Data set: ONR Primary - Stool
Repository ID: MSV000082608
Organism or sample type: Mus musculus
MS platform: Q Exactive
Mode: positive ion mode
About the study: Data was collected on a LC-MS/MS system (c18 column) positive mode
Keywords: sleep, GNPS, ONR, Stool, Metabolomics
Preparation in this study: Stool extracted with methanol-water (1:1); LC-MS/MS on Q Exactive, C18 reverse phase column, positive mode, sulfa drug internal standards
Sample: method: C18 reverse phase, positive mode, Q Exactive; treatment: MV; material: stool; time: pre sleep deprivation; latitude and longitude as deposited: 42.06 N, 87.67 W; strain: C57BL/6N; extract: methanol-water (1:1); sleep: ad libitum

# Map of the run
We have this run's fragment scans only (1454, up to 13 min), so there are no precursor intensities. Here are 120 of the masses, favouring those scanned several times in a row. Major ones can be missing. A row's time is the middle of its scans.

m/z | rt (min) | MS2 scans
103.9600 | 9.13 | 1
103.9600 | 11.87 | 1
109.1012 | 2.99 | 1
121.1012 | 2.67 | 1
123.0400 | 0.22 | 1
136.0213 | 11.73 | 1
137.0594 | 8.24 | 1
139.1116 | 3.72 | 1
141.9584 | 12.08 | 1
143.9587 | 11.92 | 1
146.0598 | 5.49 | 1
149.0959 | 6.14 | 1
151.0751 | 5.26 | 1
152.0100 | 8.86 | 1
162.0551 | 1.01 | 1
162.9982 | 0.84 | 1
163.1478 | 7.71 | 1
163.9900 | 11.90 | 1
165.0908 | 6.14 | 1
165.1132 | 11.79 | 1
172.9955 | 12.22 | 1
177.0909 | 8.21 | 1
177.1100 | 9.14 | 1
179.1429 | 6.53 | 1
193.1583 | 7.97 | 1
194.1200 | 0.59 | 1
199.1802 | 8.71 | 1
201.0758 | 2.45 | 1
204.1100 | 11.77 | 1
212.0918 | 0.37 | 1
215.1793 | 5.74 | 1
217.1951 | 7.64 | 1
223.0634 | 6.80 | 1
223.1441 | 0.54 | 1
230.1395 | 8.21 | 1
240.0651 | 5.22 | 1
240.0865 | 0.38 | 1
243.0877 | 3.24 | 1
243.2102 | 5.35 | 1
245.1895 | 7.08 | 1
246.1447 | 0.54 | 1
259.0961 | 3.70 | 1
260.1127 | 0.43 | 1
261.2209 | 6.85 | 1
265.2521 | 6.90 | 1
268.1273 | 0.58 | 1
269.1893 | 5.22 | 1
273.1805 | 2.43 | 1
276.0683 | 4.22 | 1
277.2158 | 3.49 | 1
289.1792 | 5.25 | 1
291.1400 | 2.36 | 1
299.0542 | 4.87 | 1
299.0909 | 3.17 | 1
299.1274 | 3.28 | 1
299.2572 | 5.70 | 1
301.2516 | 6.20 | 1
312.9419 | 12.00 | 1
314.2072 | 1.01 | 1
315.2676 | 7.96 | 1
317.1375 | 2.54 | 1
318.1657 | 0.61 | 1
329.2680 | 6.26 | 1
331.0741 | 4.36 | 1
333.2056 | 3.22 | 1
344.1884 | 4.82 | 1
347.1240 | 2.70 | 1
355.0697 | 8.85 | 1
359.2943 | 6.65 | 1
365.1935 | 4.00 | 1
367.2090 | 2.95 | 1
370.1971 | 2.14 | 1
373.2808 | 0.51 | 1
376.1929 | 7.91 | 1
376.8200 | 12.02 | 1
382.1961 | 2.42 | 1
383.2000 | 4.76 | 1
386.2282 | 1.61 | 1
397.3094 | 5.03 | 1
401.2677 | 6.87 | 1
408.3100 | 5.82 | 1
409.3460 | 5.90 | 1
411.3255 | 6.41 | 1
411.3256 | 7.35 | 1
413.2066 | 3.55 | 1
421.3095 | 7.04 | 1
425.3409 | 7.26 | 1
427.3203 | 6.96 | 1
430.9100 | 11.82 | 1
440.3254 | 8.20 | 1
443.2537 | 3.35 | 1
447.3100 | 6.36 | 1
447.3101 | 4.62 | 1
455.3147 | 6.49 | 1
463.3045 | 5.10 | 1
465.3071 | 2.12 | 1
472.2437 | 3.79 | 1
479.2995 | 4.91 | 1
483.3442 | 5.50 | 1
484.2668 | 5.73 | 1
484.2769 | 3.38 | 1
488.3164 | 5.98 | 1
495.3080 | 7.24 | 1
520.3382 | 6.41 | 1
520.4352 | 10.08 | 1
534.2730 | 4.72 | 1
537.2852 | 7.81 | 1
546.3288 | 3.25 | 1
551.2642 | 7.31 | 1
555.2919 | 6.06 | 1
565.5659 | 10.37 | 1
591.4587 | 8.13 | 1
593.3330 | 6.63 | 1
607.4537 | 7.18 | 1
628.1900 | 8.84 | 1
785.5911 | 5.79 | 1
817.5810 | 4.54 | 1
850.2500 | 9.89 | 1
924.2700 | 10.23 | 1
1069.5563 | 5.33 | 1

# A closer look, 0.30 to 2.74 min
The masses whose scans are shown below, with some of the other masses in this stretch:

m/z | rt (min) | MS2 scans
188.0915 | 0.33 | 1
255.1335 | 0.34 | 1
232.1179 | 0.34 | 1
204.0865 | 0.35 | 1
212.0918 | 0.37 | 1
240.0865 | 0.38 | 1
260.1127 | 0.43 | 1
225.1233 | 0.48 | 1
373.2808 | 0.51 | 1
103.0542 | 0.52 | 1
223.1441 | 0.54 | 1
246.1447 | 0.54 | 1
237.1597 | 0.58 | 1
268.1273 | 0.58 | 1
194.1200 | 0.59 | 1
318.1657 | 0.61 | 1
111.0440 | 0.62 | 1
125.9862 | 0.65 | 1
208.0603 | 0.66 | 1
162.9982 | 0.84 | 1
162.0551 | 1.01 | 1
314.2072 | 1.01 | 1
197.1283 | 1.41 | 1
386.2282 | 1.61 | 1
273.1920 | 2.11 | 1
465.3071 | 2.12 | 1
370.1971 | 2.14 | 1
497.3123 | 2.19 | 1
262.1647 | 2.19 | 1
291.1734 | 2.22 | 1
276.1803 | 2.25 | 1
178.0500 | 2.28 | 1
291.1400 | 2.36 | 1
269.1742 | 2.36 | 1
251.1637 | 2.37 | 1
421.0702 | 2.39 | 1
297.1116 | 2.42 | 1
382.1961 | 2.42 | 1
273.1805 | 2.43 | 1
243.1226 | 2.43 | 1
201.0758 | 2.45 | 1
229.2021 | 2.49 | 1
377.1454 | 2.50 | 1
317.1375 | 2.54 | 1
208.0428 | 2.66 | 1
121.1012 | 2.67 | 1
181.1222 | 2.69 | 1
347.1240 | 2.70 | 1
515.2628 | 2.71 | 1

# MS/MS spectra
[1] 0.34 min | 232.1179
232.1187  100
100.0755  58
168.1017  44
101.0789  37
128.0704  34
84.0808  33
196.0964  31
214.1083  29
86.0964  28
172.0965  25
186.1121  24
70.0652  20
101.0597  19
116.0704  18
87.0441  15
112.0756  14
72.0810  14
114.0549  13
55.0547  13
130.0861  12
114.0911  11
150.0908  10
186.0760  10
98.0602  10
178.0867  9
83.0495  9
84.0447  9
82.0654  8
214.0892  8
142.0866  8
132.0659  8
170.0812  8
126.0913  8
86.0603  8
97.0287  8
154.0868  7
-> Likely formula C10H17NO5 ([M+H]+, ion C10H18NO5+).
Peak formulas, by exact mass:
- 55.0547: C4H7+
- 70.0652: C4H8N+
- 72.0810: C4H10N+
- 82.0654: C5H8N+
- 83.0495: C5H7O+
- 84.0447: C4H6NO+
- 84.0808: C5H10N+
- 86.0603: C4H8NO+
- 86.0964: C5H12N+
- 87.0441: C4H7O2+
- 97.0287: C5H5O2+
- 98.0602: C5H8NO+
- 100.0755: C5H10NO+
- 101.0597: C5H9O2+
- 112.0756: C6H10NO+
- 114.0549: C5H8NO2+
- 114.0911: C6H12NO+
- 116.0704: C5H10NO2+
- 126.0913: C7H12NO+
- 128.0704: C6H10NO2+
- 130.0861: C6H12NO2+
- 132.0659: C5H10NO3+
- 142.0866: C7H12NO2+ (C3H6O3 lost)
- 150.0908: C9H12NO+
- 154.0868: C8H12NO2+ (C2H6O3 lost)
- 168.1017: C9H14NO2+ (CH2O2 + H2O lost)
- 170.0812: C8H12NO3+ (C2H6O2 lost)
- 172.0965: C8H14NO3+ (C2H4O2 lost)
- 178.0867: C10H12NO2+ (3 H2O lost)
- 186.0760: C8H12NO4+ (C2H6O lost)
- 186.1121: C9H16NO3+ (CH2O2 lost)
- 196.0964: C10H14NO3+ (2 H2O lost)
- 232.1187: C10H18NO5+ precursor

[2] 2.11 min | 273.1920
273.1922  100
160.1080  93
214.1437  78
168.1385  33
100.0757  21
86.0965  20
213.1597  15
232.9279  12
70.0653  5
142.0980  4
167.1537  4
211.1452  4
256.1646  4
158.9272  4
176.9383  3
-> Likely formula C12H24N4O3 ([M+H]+, ion C12H25N4O3+). Likely class: Carboxylic acids and derivatives.
Possible structures for C12H24N4O3 [M+H]+ (probability):
- CCC(C)C(NC(=O)CCCCNC(=N)N)C(=O)O (in silico), p=0.18
- CC(C)CC(NC(=O)CCCCNC(=N)N)C(=O)O (in silico), p=0.04
- none of these, p=0.78
Peak formulas, by exact mass:
- 70.0653: C4H8N+
- 86.0965: C5H12N+
- 100.0757: C5H10NO+
- 142.0980: C6H12N3O+
- 160.1080: C6H14N3O2+
- 167.1537: C10H19N2+
- 168.1385: C10H18NO+
- 213.1597: C11H21N2O2+ (CH4N2O lost)
- 214.1437: C11H20NO3+ (CH5N3 lost)
- 273.1922: C12H25N4O3+ precursor

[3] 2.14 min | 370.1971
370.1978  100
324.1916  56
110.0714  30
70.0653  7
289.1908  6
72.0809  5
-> Likely formula C17H27N3O6 ([M+H]+, ion C17H28N3O6+). Likely class: Carboxylic acids and derivatives.
Possible structures for C17H27N3O6 [M+H]+ (probability):
- O=C(O)CCCCCCCCC(O)C(=O)NC(Cc1cnc[nH]1)C(=O)O (in silico), p=0.09
- O=C(O)CCCCCCCC(O)CC(=O)NC(Cc1cnc[nH]1)C(=O)O (in silico), p=0.05
- none of these, p=0.86
Peak formulas, by exact mass:
- 70.0653: C4H8N+
- 72.0809: C4H10N+
- 110.0714: C5H8N3+
- 324.1916: C16H26N3O4+ (CH2O2 lost)
- 370.1978: C17H28N3O6+ precursor

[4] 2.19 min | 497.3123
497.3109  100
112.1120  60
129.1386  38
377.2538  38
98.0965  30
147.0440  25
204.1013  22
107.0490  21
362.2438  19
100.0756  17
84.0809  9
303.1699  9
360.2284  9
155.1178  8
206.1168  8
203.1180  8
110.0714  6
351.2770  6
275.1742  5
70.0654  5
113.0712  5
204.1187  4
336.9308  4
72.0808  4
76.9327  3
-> Likely formula C28H40N4O4 ([M+H]+, ion C28H41N4O4+).
Possible structures for C28H40N4O4 [M+H]+ (probability):
- O=C1CC(c2ccc(O)cc2)NCCCNCCCCN(C(=O)CCc2ccc(O)cc2)CCCN1 (in silico), p=0.20
- none of these, p=0.80
Peak formulas, by exact mass:
- 70.0654: C4H8N+
- 72.0808: C4H10N+
- 84.0809: C5H10N+
- 98.0965: C6H12N+
- 100.0756: C5H10NO+
- 107.0490: C7H7O+
- 110.0714: C5H8N3+
- 112.1120: C7H14N+
- 113.0712: C5H9N2O+
- 129.1386: C7H17N2+
- 147.0440: C9H7O2+
- 155.1178: C8H15N2O+
- 203.1180: C12H15N2O+
- 204.1013: C12H14NO2+
- 206.1168: C12H16NO2+
- 275.1742: C16H23N2O2+
- 303.1699: C17H23N2O3+
- 351.2770: C21H37NO3+•
- 360.2284: C20H30N3O3+
- 362.2438: C20H32N3O3+
- 377.2538: C20H33N4O3+
- 497.3109: C28H41N4O4+ precursor

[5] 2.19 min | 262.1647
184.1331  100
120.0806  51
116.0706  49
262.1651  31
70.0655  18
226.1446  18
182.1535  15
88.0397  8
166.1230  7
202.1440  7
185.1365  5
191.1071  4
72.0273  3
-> Likely formula C12H23NO5 ([M+H]+, ion C12H24NO5+).
Peak formulas, by exact mass:
- 70.0655: C4H8N+
- 88.0397: C3H6NO2+
- 116.0706: C5H10NO2+
- 120.0806: C8H10N+
- 166.1230: C10H16NO+
- 182.1535: C11H20NO+ (CH4O4 lost)
- 184.1331: C10H18NO2+ (C2H6O3 lost)
- 202.1440: C10H20NO3+ (C2H4O2 lost)
- 226.1446: C12H20NO3+ (2 H2O lost)
- 262.1651: C12H24NO5+ precursor

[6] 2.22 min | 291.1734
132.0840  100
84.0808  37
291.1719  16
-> Likely formula C13H26N2O3S ([M+H]+, ion C13H27N2O3S+). Likely class: Carboxylic acids and derivatives.
Peak formulas, by exact mass:
- 84.0808: C5H10N+
- 132.0840: C6H14NS+
- 291.1719: C13H27N2O3S+ precursor

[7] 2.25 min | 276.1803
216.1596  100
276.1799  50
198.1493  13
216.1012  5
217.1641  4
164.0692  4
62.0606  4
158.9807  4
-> Likely formula C13H25NO5 ([M+H]+, ion C13H26NO5+).
Peak formulas, by exact mass:
- 198.1493: C11H20NO2+ (C2H6O3 lost)
- 216.1596: C11H22NO3+ (C2H4O2 lost)
- 276.1799: C13H26NO5+ precursor

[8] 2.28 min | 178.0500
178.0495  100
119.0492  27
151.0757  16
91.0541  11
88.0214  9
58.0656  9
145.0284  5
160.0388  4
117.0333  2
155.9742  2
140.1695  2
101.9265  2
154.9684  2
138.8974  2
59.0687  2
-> Ion formula probably C9H8NO3+. A better scan would help confirm this.
Peak formulas, by exact mass:
- 91.0541: C7H7+ (C2HNO3 lost)
- 117.0333: C8H5O+ (CH3NO2 lost)
- 119.0492: C8H7O+ (CHNO2 lost)
- 160.0388: C9H6NO2+ (H2O lost)
- 178.0495: C9H8NO3+ precursor

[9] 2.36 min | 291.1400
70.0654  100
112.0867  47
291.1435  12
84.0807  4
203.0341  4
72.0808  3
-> Small ions: 112.0867 C5H10N3+, 70.0654 C4H8N+. Possible markers: 70.0654 (proline immonium).

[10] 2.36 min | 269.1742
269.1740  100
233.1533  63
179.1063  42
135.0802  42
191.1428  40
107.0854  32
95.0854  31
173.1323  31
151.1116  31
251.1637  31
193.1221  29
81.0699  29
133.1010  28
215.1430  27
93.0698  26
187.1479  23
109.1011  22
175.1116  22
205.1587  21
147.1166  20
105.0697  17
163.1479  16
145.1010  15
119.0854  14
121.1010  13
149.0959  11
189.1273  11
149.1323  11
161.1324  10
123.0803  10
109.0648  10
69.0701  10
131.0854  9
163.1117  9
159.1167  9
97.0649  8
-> Likely formula C15H24O4 ([M+H]+, ion C15H25O4+).
Possible structures for C15H24O4 [M+H]+ (probability):
- Deoxydihydro-artemisinin, CC1CCC2C(C)C(O)OC3OC4(C)CCC1C32O4, p=0.08
- CC1CCC2C(C)COC3OC4(C)CCC1C32OO4, p=0.03
- none of these, p=0.89
Peak formulas, by exact mass:
- 69.0701: C5H9+
- 81.0699: C6H9+
- 93.0698: C7H9+
- 95.0854: C7H11+
- 97.0649: C6H9O+
- 105.0697: C8H9+
- 107.0854: C8H11+
- 109.0648: C7H9O+
- 109.1011: C8H13+
- 119.0854: C9H11+
- 121.1010: C9H13+
- 123.0803: C8H11O+
- 131.0854: C10H11+
- 133.1010: C10H13+
- 135.0802: C9H11O+
- 145.1010: C11H13+
- 147.1166: C11H15+
- 149.0959: C10H13O+
- 149.1323: C11H17+
- 151.1116: C10H15O+
- 159.1167: C12H15+
- 161.1324: C12H17+
- 163.1117: C11H15O+
- 163.1479: C12H19+
- 173.1323: C13H17+
- 175.1116: C12H15O+
- 179.1063: C11H15O2+ (C4H10O2 lost)
- 187.1479: C14H19+
- 189.1273: C13H17O+
- 191.1428: C13H19O+ (C2H6O3 lost)
- 193.1221: C12H17O2+ (C3H8O2 lost)
- 205.1587: C14H21O+ (CH2O2 + H2O lost)
- 215.1430: C15H19O+ (3 H2O lost)
- 233.1533: C15H21O2+ (2 H2O lost)
- 251.1637: C15H23O3+ (H2O lost)
- 269.1740: C15H25O4+ precursor

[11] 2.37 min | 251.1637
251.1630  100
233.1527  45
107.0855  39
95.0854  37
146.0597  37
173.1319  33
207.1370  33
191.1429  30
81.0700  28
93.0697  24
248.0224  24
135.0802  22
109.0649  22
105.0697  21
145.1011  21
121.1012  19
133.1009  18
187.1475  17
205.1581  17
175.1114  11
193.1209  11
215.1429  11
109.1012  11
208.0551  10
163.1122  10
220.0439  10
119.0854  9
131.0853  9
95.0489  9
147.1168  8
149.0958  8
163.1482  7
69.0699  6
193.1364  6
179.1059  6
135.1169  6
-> Appears at about the same time as scan 10, and together they fit one molecule, C15H24O4, as [M+H]+ there and [M+H-H2O]+ here. So this ion is probably C15H23O3+.
Peak formulas, by exact mass:
- 69.0699: C5H9+
- 81.0700: C6H9+
- 93.0697: C7H9+
- 95.0489: C6H7O+
- 95.0854: C7H11+
- 105.0697: C8H9+
- 107.0855: C8H11+
- 109.0649: C7H9O+
- 109.1012: C8H13+
- 119.0854: C9H11+
- 121.1012: C9H13+
- 131.0853: C10H11+
- 133.1009: C10H13+
- 135.0802: C9H11O+
- 135.1169: C10H15+
- 145.1011: C11H13+
- 147.1168: C11H15+
- 149.0958: C10H13O+
- 163.1122: C11H15O+ (C4H8O2 lost)
- 163.1482: C12H19+ (C3H4O3 lost)
- 173.1319: C13H17+ (C2H6O3 lost)
- 175.1114: C12H15O+ (C3H8O2 lost)
- 179.1059: C11H15O2+ (C4H8O lost)
- 187.1475: C14H19+ (CH2O2 + H2O lost)
- 191.1429: C13H19O+ (C2H4O2 lost)
- 205.1581: C14H21O+ (CH2O2 lost)
- 207.1370: C13H19O2+ (C2H4O lost)
- 215.1429: C15H19O+ (2 H2O lost)
- 233.1527: C15H21O2+ (H2O lost)
- 251.1630: C15H23O3+ precursor

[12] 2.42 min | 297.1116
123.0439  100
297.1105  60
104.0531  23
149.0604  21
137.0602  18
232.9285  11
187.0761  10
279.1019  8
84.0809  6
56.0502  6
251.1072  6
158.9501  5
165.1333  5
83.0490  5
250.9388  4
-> The ion is C18H17O4+.
Possible structures for C18H16O4 [M+H]+ (probability):
- 5,6,6a,7-tetrahydrobenzo[a]anthracene-3,4,9,10-tetrol, Oc1cc2c(cc1O)CC1CCc3c(ccc(O)c3O)C1=C2, p=0.19
- 5,6,11,12-tetrahydrotetracene-1,4,7,10-tetrol, Oc1ccc(O)c2c1CC1=C(C2)Cc2c(O)ccc(O)c2C1, p=0.03
- none of these, p=0.78
Peak formulas, by exact mass:
- 83.0490: C5H7O+
- 123.0439: C7H7O2+
- 137.0602: C8H9O2+
- 149.0604: C9H9O2+
- 187.0761: C12H11O2+
- 251.1072: C17H15O2+ (CH2O2 lost)
- 279.1019: C18H15O3+ (H2O lost)
- 297.1105: C18H17O4+ precursor

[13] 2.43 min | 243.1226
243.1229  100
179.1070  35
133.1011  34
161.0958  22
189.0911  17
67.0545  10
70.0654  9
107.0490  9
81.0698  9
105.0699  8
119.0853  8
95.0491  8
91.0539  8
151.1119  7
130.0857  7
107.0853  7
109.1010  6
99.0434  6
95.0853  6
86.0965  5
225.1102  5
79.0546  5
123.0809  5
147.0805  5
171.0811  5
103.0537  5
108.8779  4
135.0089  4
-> Level 4: C12H18O5 | [M+H]+.
Peak formulas, by exact mass:
- 67.0545: C5H7+
- 79.0546: C6H7+
- 81.0698: C6H9+
- 91.0539: C7H7+
- 95.0491: C6H7O+
- 95.0853: C7H11+
- 99.0434: C5H7O2+
- 103.0537: C8H7+
- 105.0699: C8H9+
- 107.0490: C7H7O+
- 107.0853: C8H11+
- 109.1010: C8H13+
- 119.0853: C9H11+
- 123.0809: C8H11O+
- 133.1011: C10H13+
- 147.0805: C10H11O+
- 151.1119: C10H15O+ (C2H4O4 lost)
- 161.0958: C11H13O+
- 171.0811: C12H11O+
- 179.1070: C11H15O2+ (CH2O2 + H2O lost)
- 189.0911: C12H13O2+ (3 H2O lost)
- 243.1229: C12H19O5+ precursor

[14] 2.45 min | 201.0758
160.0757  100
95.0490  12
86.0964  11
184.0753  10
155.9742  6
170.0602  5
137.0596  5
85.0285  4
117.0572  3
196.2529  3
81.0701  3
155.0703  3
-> Small ions: 95.0490 C6H7O+.

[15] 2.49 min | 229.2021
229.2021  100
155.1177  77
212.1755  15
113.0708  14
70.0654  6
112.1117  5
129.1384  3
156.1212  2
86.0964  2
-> Likely formula C11H24N4O ([M+H]+, ion C11H25N4O+).
Possible structures for C11H24N4O [M+H]+ (probability):
- NCCCNCCCCN1CCCNC1=O (in silico), p=0.15
- N-(3-aminopropyl)-N'-(3-isocyanatopropyl)butane-1,4-diamine, NCCCNCCCCNCCCN=C=O, p=0.03
- none of these, p=0.82
Peak formulas, by exact mass:
- 70.0654: C4H8N+
- 112.1117: C7H14N+
- 113.0708: C5H9N2O+
- 155.1177: C8H15N2O+ (C3H10N2 lost)
- 212.1755: C11H22N3O+ (NH3 lost)
- 229.2021: C11H25N4O+ precursor

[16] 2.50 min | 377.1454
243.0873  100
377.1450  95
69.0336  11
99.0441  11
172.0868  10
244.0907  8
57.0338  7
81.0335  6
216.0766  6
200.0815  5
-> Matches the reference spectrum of Riboflavin. Formula C17H20N4O6, ion [M+H]+, structure C(O)(CO)C(O)C(O)Cn1c2nc(=O)[nH]c(=O)c-2nc2cc(C)c(C)cc21. Stereochemistry is not determined.
Peak formulas, by exact mass:
- 57.0338: C3H5O+
- 69.0336: C4H5O+
- 81.0335: C5H5O+
- 99.0441: C5H7O2+
- 172.0868: C10H10N3+
- 200.0815: C11H10N3O+
- 216.0766: C11H10N3O2+
- 243.0873: C12H11N4O2+ (piece *n1c2nc(=O)[nH]c(=O)c-2nc2cc(C)c(C)cc21)
- 377.1450: C17H21N4O6+ precursor

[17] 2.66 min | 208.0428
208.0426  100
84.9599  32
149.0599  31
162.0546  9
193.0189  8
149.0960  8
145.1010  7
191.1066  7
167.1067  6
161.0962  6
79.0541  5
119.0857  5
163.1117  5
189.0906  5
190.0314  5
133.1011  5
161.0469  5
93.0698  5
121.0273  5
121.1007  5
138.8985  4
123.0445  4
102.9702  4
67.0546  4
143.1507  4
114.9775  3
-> Ion formula probably C10H10NO2S+. This spectrum alone may not be enough to confirm it.

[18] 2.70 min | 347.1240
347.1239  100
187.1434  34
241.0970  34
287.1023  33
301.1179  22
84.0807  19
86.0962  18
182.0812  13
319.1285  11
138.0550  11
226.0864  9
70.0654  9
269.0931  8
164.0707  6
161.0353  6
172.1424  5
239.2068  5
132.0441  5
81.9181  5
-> Losses from the precursor: CO to 319.1285, CH2O2 to 301.1179, C2H4O2 to 287.1023. Tentative formulas, best first: C17H19N2O6+ 0.73. The first would be C17H18N2O6 as [M+H]+. Assuming C17H19N2O6+: assigned product ions: 319.1285 C16H19N2O5+, 301.1179 C16H17N2O4+, 287.1023 C15H15N2O4+, 241.0970 C14H13N2O2+, 226.0864 C14H12NO2+, 182.0812 C9H12NO3+, 164.0707 C9H10NO2+, 161.0353 C8H5N2O2+, 138.0550 C7H8NO2+, 132.0441 C8H6NO+, 86.0962 C5H12N+, 84.0807 C5H10N+, 70.0654 C4H8N+.

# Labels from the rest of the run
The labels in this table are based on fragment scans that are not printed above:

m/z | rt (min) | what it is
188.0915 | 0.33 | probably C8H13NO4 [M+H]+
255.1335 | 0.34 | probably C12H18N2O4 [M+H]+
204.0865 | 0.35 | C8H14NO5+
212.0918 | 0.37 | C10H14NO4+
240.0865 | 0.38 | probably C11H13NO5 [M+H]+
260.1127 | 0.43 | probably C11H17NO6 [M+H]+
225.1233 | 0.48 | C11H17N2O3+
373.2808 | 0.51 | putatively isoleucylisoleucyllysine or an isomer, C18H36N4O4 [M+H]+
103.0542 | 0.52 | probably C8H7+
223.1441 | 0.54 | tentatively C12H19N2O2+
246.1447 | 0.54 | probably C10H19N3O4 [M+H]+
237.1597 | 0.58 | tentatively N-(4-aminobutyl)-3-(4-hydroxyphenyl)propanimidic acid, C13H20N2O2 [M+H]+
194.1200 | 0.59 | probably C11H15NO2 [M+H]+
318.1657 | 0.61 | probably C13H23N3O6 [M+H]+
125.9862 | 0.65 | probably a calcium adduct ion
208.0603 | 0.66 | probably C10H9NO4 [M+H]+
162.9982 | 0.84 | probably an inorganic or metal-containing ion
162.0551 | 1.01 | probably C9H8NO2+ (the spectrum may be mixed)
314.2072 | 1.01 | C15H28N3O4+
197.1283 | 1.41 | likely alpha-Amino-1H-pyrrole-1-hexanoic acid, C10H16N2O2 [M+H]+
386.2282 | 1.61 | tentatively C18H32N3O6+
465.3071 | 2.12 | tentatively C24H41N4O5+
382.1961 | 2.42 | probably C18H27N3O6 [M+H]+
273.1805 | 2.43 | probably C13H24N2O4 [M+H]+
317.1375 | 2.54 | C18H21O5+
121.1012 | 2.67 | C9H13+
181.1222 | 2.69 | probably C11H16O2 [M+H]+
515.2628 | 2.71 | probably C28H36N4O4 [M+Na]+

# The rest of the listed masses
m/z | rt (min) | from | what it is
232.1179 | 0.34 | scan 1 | probably C10H17NO5 [M+H]+
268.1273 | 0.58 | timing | probably [M+Na]+ of the molecule that gives 246.1447 (C10H19N3O4)
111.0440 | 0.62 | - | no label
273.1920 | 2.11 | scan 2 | probably C12H24N4O3 [M+H]+
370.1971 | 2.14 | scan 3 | probably C17H27N3O6 [M+H]+
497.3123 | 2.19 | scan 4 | probably C28H40N4O4 [M+H]+
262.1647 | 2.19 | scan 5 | probably C12H23NO5 [M+H]+
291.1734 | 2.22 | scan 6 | probably C13H26N2O3S [M+H]+
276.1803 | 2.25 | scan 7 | probably C13H25NO5 [M+H]+
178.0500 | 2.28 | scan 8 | tentatively C9H8NO3+
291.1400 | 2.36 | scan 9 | no label
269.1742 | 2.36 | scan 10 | probably C15H24O4 [M+H]+
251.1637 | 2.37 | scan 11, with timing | probably [M+H-H2O]+ of the molecule that gives 269.1742 (C15H24O4)
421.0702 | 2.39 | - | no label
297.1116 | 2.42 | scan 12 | C18H17O4+
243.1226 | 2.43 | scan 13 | probably C12H18O5 [M+H]+
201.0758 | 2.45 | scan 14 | no label
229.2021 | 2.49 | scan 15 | probably C11H24N4O [M+H]+
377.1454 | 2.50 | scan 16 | putatively Riboflavin, C17H20N4O6 [M+H]+
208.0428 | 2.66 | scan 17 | tentatively C10H10NO2S+
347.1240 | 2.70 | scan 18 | no label

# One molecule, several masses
- At 0.54 min, 2 masses probably come from one molecule, C10H19N3O4: 246.1447 [M+H]+ and 268.1273 [M+Na]+.
- At 2.36 min, 2 masses probably come from one molecule, C15H24O4: 269.1742 [M+H]+ and 251.1637 [M+H-H2O]+.